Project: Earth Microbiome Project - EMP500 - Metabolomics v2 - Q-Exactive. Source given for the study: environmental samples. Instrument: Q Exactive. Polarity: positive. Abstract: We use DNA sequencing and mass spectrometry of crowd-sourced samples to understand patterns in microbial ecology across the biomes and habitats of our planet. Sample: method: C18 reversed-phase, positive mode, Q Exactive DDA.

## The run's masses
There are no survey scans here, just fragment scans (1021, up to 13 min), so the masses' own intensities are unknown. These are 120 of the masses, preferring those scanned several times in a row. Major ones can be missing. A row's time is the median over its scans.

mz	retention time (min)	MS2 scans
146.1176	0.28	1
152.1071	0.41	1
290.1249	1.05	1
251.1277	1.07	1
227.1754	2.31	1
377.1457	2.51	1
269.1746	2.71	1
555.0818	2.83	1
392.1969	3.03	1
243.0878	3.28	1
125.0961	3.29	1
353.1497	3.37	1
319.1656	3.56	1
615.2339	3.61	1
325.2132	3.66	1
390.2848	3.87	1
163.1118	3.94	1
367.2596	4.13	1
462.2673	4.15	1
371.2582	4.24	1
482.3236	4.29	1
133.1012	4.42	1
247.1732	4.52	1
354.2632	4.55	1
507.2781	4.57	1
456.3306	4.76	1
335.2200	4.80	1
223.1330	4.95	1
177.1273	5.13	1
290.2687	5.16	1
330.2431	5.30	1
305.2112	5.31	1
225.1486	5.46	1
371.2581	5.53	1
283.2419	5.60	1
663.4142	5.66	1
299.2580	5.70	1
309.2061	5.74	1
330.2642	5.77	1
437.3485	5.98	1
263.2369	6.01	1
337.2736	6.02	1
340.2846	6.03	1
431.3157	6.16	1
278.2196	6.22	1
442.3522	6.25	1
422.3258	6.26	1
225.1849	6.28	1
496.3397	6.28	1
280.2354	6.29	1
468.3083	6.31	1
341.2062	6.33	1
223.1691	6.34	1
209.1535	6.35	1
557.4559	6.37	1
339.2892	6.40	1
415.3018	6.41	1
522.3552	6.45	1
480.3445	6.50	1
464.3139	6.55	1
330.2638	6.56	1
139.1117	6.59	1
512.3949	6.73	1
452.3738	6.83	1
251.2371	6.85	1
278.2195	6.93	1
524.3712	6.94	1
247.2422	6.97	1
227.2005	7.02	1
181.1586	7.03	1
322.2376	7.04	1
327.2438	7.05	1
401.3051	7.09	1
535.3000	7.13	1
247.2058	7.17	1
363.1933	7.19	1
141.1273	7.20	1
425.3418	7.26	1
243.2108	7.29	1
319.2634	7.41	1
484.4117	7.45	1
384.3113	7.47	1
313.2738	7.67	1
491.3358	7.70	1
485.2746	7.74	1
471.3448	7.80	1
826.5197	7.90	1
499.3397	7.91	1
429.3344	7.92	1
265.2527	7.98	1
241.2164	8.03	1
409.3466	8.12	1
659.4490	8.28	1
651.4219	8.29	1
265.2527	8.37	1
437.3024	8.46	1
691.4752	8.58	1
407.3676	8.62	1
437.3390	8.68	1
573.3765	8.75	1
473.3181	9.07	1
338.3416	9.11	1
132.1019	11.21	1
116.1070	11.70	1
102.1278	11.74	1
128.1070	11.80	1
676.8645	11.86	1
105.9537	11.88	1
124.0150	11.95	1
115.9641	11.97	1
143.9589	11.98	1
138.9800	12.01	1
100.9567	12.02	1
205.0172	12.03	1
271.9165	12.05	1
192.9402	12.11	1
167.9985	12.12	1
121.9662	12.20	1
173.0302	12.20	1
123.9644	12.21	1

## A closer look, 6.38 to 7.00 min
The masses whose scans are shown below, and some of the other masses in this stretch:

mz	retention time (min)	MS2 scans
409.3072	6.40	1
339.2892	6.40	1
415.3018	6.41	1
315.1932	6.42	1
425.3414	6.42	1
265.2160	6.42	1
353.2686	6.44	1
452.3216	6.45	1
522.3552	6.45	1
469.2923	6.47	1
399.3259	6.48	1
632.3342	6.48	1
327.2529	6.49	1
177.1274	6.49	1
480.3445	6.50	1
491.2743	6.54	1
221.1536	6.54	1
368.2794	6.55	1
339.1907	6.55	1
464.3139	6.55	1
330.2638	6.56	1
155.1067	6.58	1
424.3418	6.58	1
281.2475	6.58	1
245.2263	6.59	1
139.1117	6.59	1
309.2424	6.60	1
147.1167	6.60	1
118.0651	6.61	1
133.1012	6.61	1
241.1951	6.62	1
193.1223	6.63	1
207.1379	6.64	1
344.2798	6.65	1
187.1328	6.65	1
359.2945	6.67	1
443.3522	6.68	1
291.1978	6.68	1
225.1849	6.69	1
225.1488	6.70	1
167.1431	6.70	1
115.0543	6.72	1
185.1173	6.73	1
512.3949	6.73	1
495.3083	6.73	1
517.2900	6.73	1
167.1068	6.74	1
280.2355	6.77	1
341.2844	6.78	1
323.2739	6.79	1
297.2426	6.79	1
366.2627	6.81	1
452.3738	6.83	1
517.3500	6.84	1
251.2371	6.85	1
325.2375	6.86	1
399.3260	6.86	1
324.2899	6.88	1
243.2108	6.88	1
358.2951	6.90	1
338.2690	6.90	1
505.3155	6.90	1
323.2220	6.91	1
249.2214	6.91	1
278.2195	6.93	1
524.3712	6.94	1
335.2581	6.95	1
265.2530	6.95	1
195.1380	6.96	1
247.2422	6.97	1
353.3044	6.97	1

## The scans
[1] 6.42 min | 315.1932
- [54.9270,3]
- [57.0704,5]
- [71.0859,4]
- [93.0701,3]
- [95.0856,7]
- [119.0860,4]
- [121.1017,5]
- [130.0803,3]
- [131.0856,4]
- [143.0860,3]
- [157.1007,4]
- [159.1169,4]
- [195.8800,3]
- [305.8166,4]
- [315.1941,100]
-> Composition C18H28NaO3+; not identified further. This ion alone may not settle the call. Estimated probability 0.98.
Annotated peaks: 315.1941 = precursor | 159.1169 = C12H15+ | 157.1007 = C12H13+ | 143.0860 = C11H11+ | 131.0856 = C10H11+ | 119.0860 = C9H11+ | 95.0856 = C7H11+ | 93.0701 = C7H9+ | 71.0859 = C5H11+ | 57.0704 = C4H9+

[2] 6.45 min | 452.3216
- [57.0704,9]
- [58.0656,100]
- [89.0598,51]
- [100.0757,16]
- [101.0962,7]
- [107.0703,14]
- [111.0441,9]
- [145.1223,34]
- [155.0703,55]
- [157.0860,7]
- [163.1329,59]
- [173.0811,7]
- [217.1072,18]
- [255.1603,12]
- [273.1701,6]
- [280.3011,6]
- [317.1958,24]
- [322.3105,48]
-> Composition C22H46NO8+; not identified further. Estimated probability 0.94.
Annotated peaks: 322.3105 = C21H40NO+ | 217.1072 = C10H17O5+ | 173.0811 = C8H13O4+ | 163.1329 = C8H19O3+ | 157.0860 = C8H13O3+ | 155.0703 = C8H11O3+ | 145.1223 = C8H17O2+ | 111.0441 = C6H7O2+ | 107.0703 = C4H11O3+ | 101.0962 = C6H13O+ | 89.0598 = C4H9O2+ | 57.0704 = C4H9+

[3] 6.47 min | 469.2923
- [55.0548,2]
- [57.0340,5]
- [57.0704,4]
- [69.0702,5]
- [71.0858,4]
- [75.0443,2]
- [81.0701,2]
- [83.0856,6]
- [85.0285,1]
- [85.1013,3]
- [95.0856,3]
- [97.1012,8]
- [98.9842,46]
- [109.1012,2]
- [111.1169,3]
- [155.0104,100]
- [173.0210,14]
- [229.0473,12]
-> Lipid LPG O-16:1 (C22H45O8P, [M+H]+); chains and positions are not fixed. Estimated probability 0.93.
Annotated peaks: 229.0473 = C6H14O7P+ | 173.0210 = C3H10O6P+ | 155.0104 = C3H8O5P+ | 98.9842 = H4O4P+ | 97.1012 = C7H13+ | 83.0856 = C6H11+ | 69.0702 = C5H9+ | 57.0704 = C4H9+ | 57.0340 = C3H5O+

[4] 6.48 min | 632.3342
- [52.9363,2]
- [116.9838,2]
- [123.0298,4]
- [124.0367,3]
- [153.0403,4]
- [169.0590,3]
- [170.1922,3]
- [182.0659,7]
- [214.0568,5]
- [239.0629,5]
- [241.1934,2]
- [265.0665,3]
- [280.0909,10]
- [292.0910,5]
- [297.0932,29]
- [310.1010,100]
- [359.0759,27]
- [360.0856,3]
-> No confident formula. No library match.

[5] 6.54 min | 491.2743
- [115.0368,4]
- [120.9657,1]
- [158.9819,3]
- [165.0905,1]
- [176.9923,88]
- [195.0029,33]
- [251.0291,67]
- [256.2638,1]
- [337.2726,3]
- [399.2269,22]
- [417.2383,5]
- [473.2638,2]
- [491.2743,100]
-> Comes out with scan 3, and together they fit one molecule, C22H45O8P, as [M+H]+ there and [M+Na]+ here. Likely the lipid LPG O-16:1 (C22H45O8P, [M+Na]+). Estimated probability 0.70.
Annotated peaks: 491.2743 = precursor | 417.2383 = C19H39NaO6P+ | 399.2269 = C19H37NaO5P+ | 251.0291 = C6H13NaO7P+ | 195.0029 = C3H9NaO6P+ | 176.9923 = C3H7NaO5P+ | 115.0368 = C3H8NaO3+

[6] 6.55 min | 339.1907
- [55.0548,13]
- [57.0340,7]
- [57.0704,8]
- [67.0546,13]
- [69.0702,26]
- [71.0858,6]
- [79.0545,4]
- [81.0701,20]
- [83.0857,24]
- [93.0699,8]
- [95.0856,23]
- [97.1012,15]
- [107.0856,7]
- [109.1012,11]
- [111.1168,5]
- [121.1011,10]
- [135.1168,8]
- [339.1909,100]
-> Low-mass fragments fit 135.1168 C10H15+, 111.1168 C8H15+, 109.1012 C8H13+, 107.0856 C8H11+, 97.1012 C7H13+, 95.0856 C7H11+, 93.0699 C7H9+, 83.0857 C6H11+, 81.0701 C6H9+, 79.0545 C6H7+, 71.0858 C5H11+, 69.0702 C5H9+, 67.0546 C5H7+, 57.0704 C4H9+, 57.0340 C3H5O+. Tentative formulas, best first: C17H27N2O5+, score 0.16. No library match.

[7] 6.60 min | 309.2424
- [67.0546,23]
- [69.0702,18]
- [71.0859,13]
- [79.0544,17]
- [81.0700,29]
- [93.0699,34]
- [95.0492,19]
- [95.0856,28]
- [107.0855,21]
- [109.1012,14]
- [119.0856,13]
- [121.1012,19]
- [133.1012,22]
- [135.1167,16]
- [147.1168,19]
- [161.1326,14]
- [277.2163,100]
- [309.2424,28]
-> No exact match. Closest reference: FA 18:3;O ([M+H]+ 295.2268), shifted by +14.0157 (+CH2). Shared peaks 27, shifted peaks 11. That gives C19H32O3 ([M+H]+). Suggests one more CH2 (methylated form or homolog). Treat the relationship as a lead only.
Annotated peaks: 309.2424 = precursor | 277.2163 = C18H29O2+ | 161.1326 = C12H17+ | 147.1168 = C11H15+ | 135.1167 = C10H15+ | 133.1012 = C10H13+ | 119.0856 = C9H11+ | 109.1012 = C8H13+ | 107.0855 = C8H11+ | 95.0856 = C7H11+ | 95.0492 = C6H7O+ | 93.0699 = C7H9+ | 81.0700 = C6H9+ | 79.0544 = C6H7+ | 71.0859 = C5H11+ | 69.0702 = C5H9+ | 67.0546 = C5H7+

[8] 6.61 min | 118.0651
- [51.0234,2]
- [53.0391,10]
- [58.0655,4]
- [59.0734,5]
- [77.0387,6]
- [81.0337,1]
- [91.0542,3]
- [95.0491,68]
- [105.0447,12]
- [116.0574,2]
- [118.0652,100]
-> Tentative composition C8H8N+.

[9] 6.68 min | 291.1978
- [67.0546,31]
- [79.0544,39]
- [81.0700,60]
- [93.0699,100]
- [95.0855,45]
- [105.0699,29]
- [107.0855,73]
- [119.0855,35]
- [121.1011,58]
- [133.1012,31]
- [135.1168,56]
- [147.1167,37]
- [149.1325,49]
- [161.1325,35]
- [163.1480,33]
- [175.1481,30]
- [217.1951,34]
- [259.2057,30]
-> Low-mass fragments fit 81.0700 C6H9+, 79.0544 C6H7+, 67.0546 C5H7+. No confident formula. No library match.

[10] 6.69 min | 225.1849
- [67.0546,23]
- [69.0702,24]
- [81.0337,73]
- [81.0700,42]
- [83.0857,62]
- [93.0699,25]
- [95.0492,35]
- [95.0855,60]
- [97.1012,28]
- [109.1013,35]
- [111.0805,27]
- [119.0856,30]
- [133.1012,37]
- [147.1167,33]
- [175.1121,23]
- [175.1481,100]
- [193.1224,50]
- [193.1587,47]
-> Composition C14H25O2+; not identified further. Estimated probability 0.98. Class: Fatty Acyls.
Annotated peaks: 193.1587 = C13H21O+ | 175.1481 = C13H19+ | 147.1167 = C11H15+ | 119.0856 = C9H11+ | 111.0805 = C7H11O+ | 109.1013 = C8H13+ | 97.1012 = C7H13+ | 95.0855 = C7H11+ | 95.0492 = C6H7O+ | 93.0699 = C7H9+ | 83.0857 = C6H11+ | 81.0700 = C6H9+ | 81.0337 = C5H5O+ | 69.0702 = C5H9+ | 67.0546 = C5H7+

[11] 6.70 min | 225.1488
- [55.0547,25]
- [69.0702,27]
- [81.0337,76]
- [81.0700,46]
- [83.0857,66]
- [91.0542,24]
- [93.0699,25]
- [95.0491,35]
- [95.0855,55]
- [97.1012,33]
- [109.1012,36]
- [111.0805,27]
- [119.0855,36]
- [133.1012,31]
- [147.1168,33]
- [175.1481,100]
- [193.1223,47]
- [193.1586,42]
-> Likely formula C13H20O3 ([M+H]+, ion C13H21O3+). Estimated probability 0.83. Class: Fatty Acyls.
Annotated peaks: 193.1223 = C12H17O2+ | 147.1168 = C11H15+ | 133.1012 = C10H13+ | 119.0855 = C9H11+ | 111.0805 = C7H11O+ | 109.1012 = C8H13+ | 97.1012 = C7H13+ | 95.0855 = C7H11+ | 95.0491 = C6H7O+ | 93.0699 = C7H9+ | 91.0542 = C7H7+ | 83.0857 = C6H11+ | 81.0700 = C6H9+ | 81.0337 = C5H5O+ | 69.0702 = C5H9+ | 55.0547 = C4H7+
Structure candidates for C13H20O3 [M+H]+, most likely first: methyl 8-(furan-2-yl)octanoate, COC(=O)CCCCCCCc1ccco1 0.36 | Methyl jasmonate, CCC=CCC1C(=O)CCC1CC(=O)OC 0.03 | none of these 0.61

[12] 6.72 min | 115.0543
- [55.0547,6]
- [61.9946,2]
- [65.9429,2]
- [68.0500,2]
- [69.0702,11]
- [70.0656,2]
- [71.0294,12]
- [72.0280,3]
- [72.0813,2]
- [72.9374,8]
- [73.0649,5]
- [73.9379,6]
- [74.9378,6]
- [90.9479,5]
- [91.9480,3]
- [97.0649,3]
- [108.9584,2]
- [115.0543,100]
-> No confident formula. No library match.

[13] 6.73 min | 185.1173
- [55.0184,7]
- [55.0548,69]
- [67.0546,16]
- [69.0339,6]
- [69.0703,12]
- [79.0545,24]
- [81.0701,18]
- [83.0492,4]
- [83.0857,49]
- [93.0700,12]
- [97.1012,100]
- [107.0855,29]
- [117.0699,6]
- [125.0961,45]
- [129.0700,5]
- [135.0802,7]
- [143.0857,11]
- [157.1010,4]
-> Composition C10H17O3+; not identified further. Estimated probability 1.00.
Annotated peaks: 135.0802 = C9H11O+ | 125.0961 = C8H13O+ | 117.0699 = C9H9+ | 107.0855 = C8H11+ | 97.1012 = C7H13+ | 93.0700 = C7H9+ | 83.0857 = C6H11+ | 83.0492 = C5H7O+ | 81.0701 = C6H9+ | 79.0545 = C6H7+ | 69.0703 = C5H9+ | 69.0339 = C4H5O+ | 67.0546 = C5H7+ | 55.0548 = C4H7+ | 55.0184 = C3H3O+

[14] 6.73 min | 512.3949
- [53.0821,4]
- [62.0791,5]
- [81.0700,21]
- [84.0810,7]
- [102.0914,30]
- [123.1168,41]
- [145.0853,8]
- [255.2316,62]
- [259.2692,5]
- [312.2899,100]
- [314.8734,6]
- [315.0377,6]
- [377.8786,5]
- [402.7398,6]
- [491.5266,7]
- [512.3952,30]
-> Likely formula C29H53NO6 ([M+H]+, ion C29H54NO6+). Estimated probability 0.76.
Annotated peaks: 512.3952 = precursor | 312.2899 = C19H38NO2+ | 255.2316 = C16H31O2+ | 145.0853 = C7H13O3+ | 123.1168 = C9H15+ | 102.0914 = C5H12NO+ | 84.0810 = C5H10N+ | 81.0700 = C6H9+
Structure candidates for C29H53NO6 [M+H]+, most likely first: CCCCCCCCCCCCCC(=O)OCCN1C(C)(C)CC(OC(=O)CCC(=O)O)CC1(C)C (in silico) 0.17 | none of these 0.83

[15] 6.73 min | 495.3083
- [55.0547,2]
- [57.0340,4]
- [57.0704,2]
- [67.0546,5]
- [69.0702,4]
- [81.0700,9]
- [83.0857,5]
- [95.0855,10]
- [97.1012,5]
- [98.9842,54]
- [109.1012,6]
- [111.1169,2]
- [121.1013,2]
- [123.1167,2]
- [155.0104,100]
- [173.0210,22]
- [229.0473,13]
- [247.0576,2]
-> Likely formula C24H47O8P ([M+H]+, ion C24H48O8P+). Estimated probability 0.99. Class: Glycerophospholipids.
Annotated peaks: 229.0473 = C6H14O7P+ | 173.0210 = C3H10O6P+ | 155.0104 = C3H8O5P+ | 109.1012 = C8H13+ | 98.9842 = H4O4P+ | 97.1012 = C7H13+ | 95.0855 = C7H11+ | 83.0857 = C6H11+ | 81.0700 = C6H9+ | 69.0702 = C5H9+ | 67.0546 = C5H7+

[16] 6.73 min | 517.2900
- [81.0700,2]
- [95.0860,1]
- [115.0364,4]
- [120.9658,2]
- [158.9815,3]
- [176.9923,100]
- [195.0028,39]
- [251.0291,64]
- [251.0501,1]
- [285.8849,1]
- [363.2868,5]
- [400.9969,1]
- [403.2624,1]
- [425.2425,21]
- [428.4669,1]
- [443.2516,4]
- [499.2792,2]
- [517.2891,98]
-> Elutes with scan 15, and the two masses fit one molecule, C24H47O8P, as [M+H]+ there and [M+Na]+ here. Tentatively the lipid LPG O-18:2 (C24H47O8P, [M+Na]+). Estimated probability 0.66.
Annotated peaks: 517.2891 = precursor | 425.2425 = C21H39NaO5P+ | 363.2868 = C21H40NaO3+ | 251.0291 = C6H13NaO7P+ | 195.0028 = C3H9NaO6P+ | 176.9923 = C3H7NaO5P+

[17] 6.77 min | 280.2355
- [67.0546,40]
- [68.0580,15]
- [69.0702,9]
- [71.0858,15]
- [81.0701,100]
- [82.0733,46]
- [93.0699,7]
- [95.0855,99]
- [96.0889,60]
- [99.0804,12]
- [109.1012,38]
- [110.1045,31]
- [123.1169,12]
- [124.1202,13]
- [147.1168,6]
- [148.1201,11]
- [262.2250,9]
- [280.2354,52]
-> Composition C18H31O2+; not identified further. Estimated probability 0.98. Class: Fatty Acyls. The selected precursor is its M+1 isotope peak.

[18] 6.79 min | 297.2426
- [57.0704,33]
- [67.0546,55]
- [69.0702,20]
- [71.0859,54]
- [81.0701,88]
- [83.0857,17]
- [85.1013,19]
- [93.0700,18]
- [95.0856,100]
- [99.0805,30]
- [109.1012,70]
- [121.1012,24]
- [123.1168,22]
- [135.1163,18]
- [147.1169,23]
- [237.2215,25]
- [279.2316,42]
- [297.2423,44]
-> Tentatively the lipid FA 18:1;O2 (C18H34O4, [M+H-H2O]+). Estimated probability 0.54.
Annotated peaks: 297.2423 = precursor | 279.2316 = C18H31O2+ | 237.2215 = C16H29O+ | 147.1169 = C11H15+ | 135.1163 = C10H15+ | 123.1168 = C9H15+ | 109.1012 = C8H13+ | 99.0805 = C6H11O+ | 95.0856 = C7H11+ | 93.0700 = C7H9+ | 85.1013 = C6H13+ | 83.0857 = C6H11+ | 81.0701 = C6H9+ | 71.0859 = C5H11+ | 69.0702 = C5H9+ | 67.0546 = C5H7+ | 57.0704 = C4H9+

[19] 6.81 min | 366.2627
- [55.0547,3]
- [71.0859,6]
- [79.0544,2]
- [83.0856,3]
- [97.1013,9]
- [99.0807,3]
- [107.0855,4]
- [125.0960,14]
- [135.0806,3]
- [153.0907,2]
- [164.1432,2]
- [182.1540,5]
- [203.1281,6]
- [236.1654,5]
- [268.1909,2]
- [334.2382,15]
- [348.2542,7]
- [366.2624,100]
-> Composition C21H36NO4+; not identified further. Estimated probability 0.98.
Annotated peaks: 366.2624 = precursor | 348.2542 = C21H34NO3+ | 334.2382 = C20H32NO3+ | 268.1909 = C15H26NO3+ | 236.1654 = C14H22NO2+ | 203.1281 = C10H19O4+ | 182.1540 = C11H20NO+ | 164.1432 = C11H18N+ | 153.0907 = C9H13O2+ | 135.0806 = C9H11O+ | 125.0960 = C8H13O+ | 107.0855 = C8H11+ | 99.0807 = C6H11O+ | 97.1013 = C7H13+ | 83.0856 = C6H11+ | 79.0544 = C6H7+ | 71.0859 = C5H11+ | 55.0547 = C4H7+

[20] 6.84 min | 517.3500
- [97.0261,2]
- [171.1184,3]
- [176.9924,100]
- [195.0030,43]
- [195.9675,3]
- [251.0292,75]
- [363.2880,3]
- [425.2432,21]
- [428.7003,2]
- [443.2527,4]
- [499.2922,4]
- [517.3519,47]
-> Tentative composition C29H50NaO6+. This ion alone may not settle the call.

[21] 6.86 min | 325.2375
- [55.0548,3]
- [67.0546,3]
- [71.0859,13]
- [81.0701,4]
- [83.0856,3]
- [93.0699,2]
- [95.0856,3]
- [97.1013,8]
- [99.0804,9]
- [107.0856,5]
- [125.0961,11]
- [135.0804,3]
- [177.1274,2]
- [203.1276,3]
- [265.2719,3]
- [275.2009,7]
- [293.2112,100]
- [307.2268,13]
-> Tentatively the lipid FA 18:3;O2 methyl ester (C19H32O4, [M+H]+). Estimated probability 0.67.
Annotated peaks: 307.2268 = C19H31O3+ | 293.2112 = C18H29O3+ | 275.2009 = C18H27O2+ | 125.0961 = C8H13O+ | 107.0856 = C8H11+ | 99.0804 = C6H11O+ | 97.1013 = C7H13+ | 71.0859 = C5H11+

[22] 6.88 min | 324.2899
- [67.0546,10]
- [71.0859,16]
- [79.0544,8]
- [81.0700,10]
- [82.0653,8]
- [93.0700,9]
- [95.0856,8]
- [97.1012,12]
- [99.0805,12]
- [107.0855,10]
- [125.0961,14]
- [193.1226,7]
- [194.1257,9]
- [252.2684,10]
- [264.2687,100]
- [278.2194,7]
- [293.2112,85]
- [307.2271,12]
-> Tentative composition C20H38NO2+. Estimated probability 0.54.
Annotated peaks: 264.2687 = C18H34N+ | 252.2684 = C17H34N+ | 125.0961 = C8H13O+ | 107.0855 = C8H11+ | 99.0805 = C6H11O+ | 97.1012 = C7H13+ | 95.0856 = C7H11+ | 93.0700 = C7H9+ | 82.0653 = C5H8N+ | 81.0700 = C6H9+ | 79.0544 = C6H7+ | 71.0859 = C5H11+ | 67.0546 = C5H7+

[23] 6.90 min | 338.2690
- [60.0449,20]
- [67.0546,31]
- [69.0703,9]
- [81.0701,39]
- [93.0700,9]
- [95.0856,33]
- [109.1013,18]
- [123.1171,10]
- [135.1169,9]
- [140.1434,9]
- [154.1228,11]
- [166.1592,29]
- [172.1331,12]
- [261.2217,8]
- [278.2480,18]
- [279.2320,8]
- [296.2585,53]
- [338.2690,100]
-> Composition C20H36NO3+; not identified further. Estimated probability 1.00.
Annotated peaks: 338.2690 = precursor | 296.2585 = C18H34NO2+ | 279.2320 = C18H31O2+ | 278.2480 = C18H32NO+ | 261.2217 = C18H29O+ | 172.1331 = C9H18NO2+ | 166.1592 = C11H20N+ | 154.1228 = C9H16NO+ | 140.1434 = C9H18N+ | 135.1169 = C10H15+ | 123.1171 = C9H15+ | 109.1013 = C8H13+ | 95.0856 = C7H11+ | 93.0700 = C7H9+ | 81.0701 = C6H9+ | 69.0703 = C5H9+ | 67.0546 = C5H7+ | 60.0449 = C2H6NO+

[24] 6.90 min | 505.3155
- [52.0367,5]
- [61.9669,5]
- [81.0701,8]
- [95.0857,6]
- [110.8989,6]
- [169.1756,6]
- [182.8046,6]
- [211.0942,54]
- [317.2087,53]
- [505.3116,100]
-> Tentative composition C27H46NaO7+. A better scan would help confirm this. Estimated probability 0.57.
Annotated peaks: 505.3116 = precursor | 317.2087 = C18H30NaO3+ | 211.0942 = C9H16NaO4+ | 95.0857 = C7H11+ | 81.0701 = C6H9+

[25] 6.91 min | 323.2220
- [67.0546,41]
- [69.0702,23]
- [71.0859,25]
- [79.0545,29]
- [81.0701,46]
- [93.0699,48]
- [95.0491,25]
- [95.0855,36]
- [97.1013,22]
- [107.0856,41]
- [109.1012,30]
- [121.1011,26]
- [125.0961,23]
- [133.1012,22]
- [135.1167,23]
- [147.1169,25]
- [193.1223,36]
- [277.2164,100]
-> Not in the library, but it fragments like FA 18:3;O offset by +27.9949 = +CO. (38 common, 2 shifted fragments) Ion C19H31O4+, neutral C19H30O4. The scaffold is a hypothesis.
Annotated peaks: 277.2164 = C18H29O2+ | 193.1223 = C12H17O2+ | 147.1169 = C11H15+ | 135.1167 = C10H15+ | 133.1012 = C10H13+ | 125.0961 = C8H13O+ | 109.1012 = C8H13+ | 107.0856 = C8H11+ | 97.1013 = C7H13+ | 95.0855 = C7H11+ | 95.0491 = C6H7O+ | 93.0699 = C7H9+ | 81.0701 = C6H9+ | 79.0545 = C6H7+ | 71.0859 = C5H11+ | 69.0702 = C5H9+ | 67.0546 = C5H7+

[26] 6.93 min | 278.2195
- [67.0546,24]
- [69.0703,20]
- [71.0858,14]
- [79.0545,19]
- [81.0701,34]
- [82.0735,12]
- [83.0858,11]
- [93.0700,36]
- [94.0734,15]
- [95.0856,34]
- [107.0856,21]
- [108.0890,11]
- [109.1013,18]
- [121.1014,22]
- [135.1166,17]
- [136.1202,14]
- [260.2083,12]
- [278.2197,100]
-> Composition C18H29O2+; not identified further. Estimated probability 0.98. Class: Fatty Acyls. The selected precursor is its M+1 isotope peak.

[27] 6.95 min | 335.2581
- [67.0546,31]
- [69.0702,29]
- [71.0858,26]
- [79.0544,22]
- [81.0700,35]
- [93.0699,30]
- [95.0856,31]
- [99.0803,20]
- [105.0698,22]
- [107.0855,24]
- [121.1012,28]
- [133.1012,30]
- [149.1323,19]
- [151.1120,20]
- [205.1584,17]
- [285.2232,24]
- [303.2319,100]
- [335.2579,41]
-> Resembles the [M+H]+ spectrum of FA 18:4 (m/z 277.2162); the precursor differs by +C3H6O. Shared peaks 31, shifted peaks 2. That gives C21H34O3 ([M+H]+). The link is tentative.
Annotated peaks: 335.2579 = precursor | 205.1584 = C14H21O+ | 151.1120 = C10H15O+ | 149.1323 = C11H17+ | 133.1012 = C10H13+ | 107.0855 = C8H11+ | 105.0698 = C8H9+ | 99.0803 = C6H11O+ | 95.0856 = C7H11+ | 93.0699 = C7H9+ | 81.0700 = C6H9+ | 79.0544 = C6H7+ | 71.0858 = C5H11+ | 69.0702 = C5H9+ | 67.0546 = C5H7+

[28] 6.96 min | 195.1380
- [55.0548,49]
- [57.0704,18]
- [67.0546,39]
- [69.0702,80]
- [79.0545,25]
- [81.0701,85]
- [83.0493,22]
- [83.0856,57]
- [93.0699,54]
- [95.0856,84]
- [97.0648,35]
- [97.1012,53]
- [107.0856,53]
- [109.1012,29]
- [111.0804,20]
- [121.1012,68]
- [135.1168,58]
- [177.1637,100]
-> Composition C12H19O2+; not identified further. Estimated probability 0.99.
Annotated peaks: 135.1168 = C10H15+ | 111.0804 = C7H11O+ | 109.1012 = C8H13+ | 107.0856 = C8H11+ | 97.1012 = C7H13+ | 97.0648 = C6H9O+ | 95.0856 = C7H11+ | 93.0699 = C7H9+ | 83.0856 = C6H11+ | 83.0493 = C5H7O+ | 81.0701 = C6H9+ | 79.0545 = C6H7+ | 69.0702 = C5H9+ | 67.0546 = C5H7+ | 57.0704 = C4H9+ | 55.0548 = C4H7+

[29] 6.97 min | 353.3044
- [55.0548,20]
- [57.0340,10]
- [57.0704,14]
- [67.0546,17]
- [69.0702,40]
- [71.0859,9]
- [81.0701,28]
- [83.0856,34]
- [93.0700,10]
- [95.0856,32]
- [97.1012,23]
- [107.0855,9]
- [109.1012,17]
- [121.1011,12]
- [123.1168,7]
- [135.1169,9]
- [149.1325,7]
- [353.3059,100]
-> Likely the lipid MG 19:1 (C22H42O4, [M+H-H2O]+). Estimated probability 0.86.
Annotated peaks: 353.3059 = precursor | 149.1325 = C11H17+ | 135.1169 = C10H15+ | 123.1168 = C9H15+ | 109.1012 = C8H13+ | 107.0855 = C8H11+ | 97.1012 = C7H13+ | 95.0856 = C7H11+ | 93.0700 = C7H9+ | 83.0856 = C6H11+ | 81.0701 = C6H9+ | 71.0859 = C5H11+ | 69.0702 = C5H9+ | 67.0546 = C5H7+ | 57.0704 = C4H9+ | 57.0340 = C3H5O+ | 55.0548 = C4H7+

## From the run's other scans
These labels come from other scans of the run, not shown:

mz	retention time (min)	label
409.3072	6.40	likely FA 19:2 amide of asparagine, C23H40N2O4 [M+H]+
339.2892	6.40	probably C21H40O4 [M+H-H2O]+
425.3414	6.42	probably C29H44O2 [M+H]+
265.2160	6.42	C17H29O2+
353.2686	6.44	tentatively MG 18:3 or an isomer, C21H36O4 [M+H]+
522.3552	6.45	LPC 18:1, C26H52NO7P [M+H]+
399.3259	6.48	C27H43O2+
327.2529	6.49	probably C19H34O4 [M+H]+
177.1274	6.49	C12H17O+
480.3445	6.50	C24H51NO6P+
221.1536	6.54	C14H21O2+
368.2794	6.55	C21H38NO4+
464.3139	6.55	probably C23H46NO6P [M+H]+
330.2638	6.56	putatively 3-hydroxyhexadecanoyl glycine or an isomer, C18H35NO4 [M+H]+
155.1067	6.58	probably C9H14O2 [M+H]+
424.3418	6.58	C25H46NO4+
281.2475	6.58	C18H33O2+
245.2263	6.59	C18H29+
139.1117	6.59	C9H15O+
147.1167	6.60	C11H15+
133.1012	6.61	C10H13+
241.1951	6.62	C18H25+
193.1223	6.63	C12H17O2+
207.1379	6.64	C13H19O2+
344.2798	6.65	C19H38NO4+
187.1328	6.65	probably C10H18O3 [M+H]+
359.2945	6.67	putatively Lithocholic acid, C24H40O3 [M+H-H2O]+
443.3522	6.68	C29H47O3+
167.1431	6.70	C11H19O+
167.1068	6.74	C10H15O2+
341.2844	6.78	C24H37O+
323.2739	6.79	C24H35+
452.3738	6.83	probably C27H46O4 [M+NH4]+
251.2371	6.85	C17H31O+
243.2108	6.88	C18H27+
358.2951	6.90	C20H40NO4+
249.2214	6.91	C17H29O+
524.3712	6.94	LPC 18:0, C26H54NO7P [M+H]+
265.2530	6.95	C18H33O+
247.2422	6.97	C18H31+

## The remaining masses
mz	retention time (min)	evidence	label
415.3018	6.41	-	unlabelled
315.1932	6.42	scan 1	probably C18H28NaO3+
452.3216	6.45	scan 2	C22H46NO8+
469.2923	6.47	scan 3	LPG O-16:1, C22H45O8P [M+H]+
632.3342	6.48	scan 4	unlabelled
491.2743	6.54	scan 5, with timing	probably [M+Na]+ of the molecule that gives 469.2923 (LPG O-16:1)
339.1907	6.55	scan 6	unlabelled
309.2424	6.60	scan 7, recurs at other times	probably C19H32O3 [M+H]+ (perhaps background, or a peak's tail)
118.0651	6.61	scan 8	tentatively C8H8N+
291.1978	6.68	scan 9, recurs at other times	unlabelled (perhaps background, or a peak's tail)
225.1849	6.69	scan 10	C14H25O2+
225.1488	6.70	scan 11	probably C13H20O3 [M+H]+
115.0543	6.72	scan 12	unlabelled
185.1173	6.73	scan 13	C10H17O3+
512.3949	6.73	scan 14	probably C29H53NO6 [M+H]+
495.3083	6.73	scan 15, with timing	probably [M+H]+ of the molecule that gives 517.2900 (tentatively LPG O-18:2)
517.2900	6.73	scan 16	tentatively LPG O-18:2, C24H47O8P [M+Na]+
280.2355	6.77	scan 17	perhaps an isotope peak of C18H31O2+
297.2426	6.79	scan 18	tentatively FA 18:1;O2, C18H34O4 [M+H-H2O]+
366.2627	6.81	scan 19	C21H36NO4+
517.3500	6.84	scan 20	tentatively C29H50NaO6+
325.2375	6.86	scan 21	tentatively FA 18:3;O2 methyl ester, C19H32O4 [M+H]+
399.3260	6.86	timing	probably [M+H-2H2O]+ of the molecule that gives 452.3738 (C27H46O4)
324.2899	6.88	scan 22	tentatively C20H38NO2+
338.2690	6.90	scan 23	C20H36NO3+
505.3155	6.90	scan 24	tentatively C27H46NaO7+
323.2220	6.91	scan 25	C19H31O4+
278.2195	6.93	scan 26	perhaps an isotope peak of C18H29O2+
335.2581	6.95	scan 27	probably C21H34O3 [M+H]+
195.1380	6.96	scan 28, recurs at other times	C12H19O2+ (perhaps background, or a peak's tail)
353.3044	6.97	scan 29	likely MG 19:1, C22H42O4 [M+H-H2O]+

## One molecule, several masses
- At 6.47 min, 2 masses probably come from one molecule, LPG O-16:1 (C22H45O8P): 469.2923 [M+H]+ and 491.2743 [M+Na]+.
- At 6.73 min, 2 masses probably come from one molecule, tentatively LPG O-18:2 (C24H47O8P): 517.2900 [M+Na]+ and 495.3083 [M+H]+.
- At 6.83 min, 2 masses probably come from one molecule, C27H46O4: 452.3738 [M+NH4]+ and 399.3260 [M+H-2H2O]+.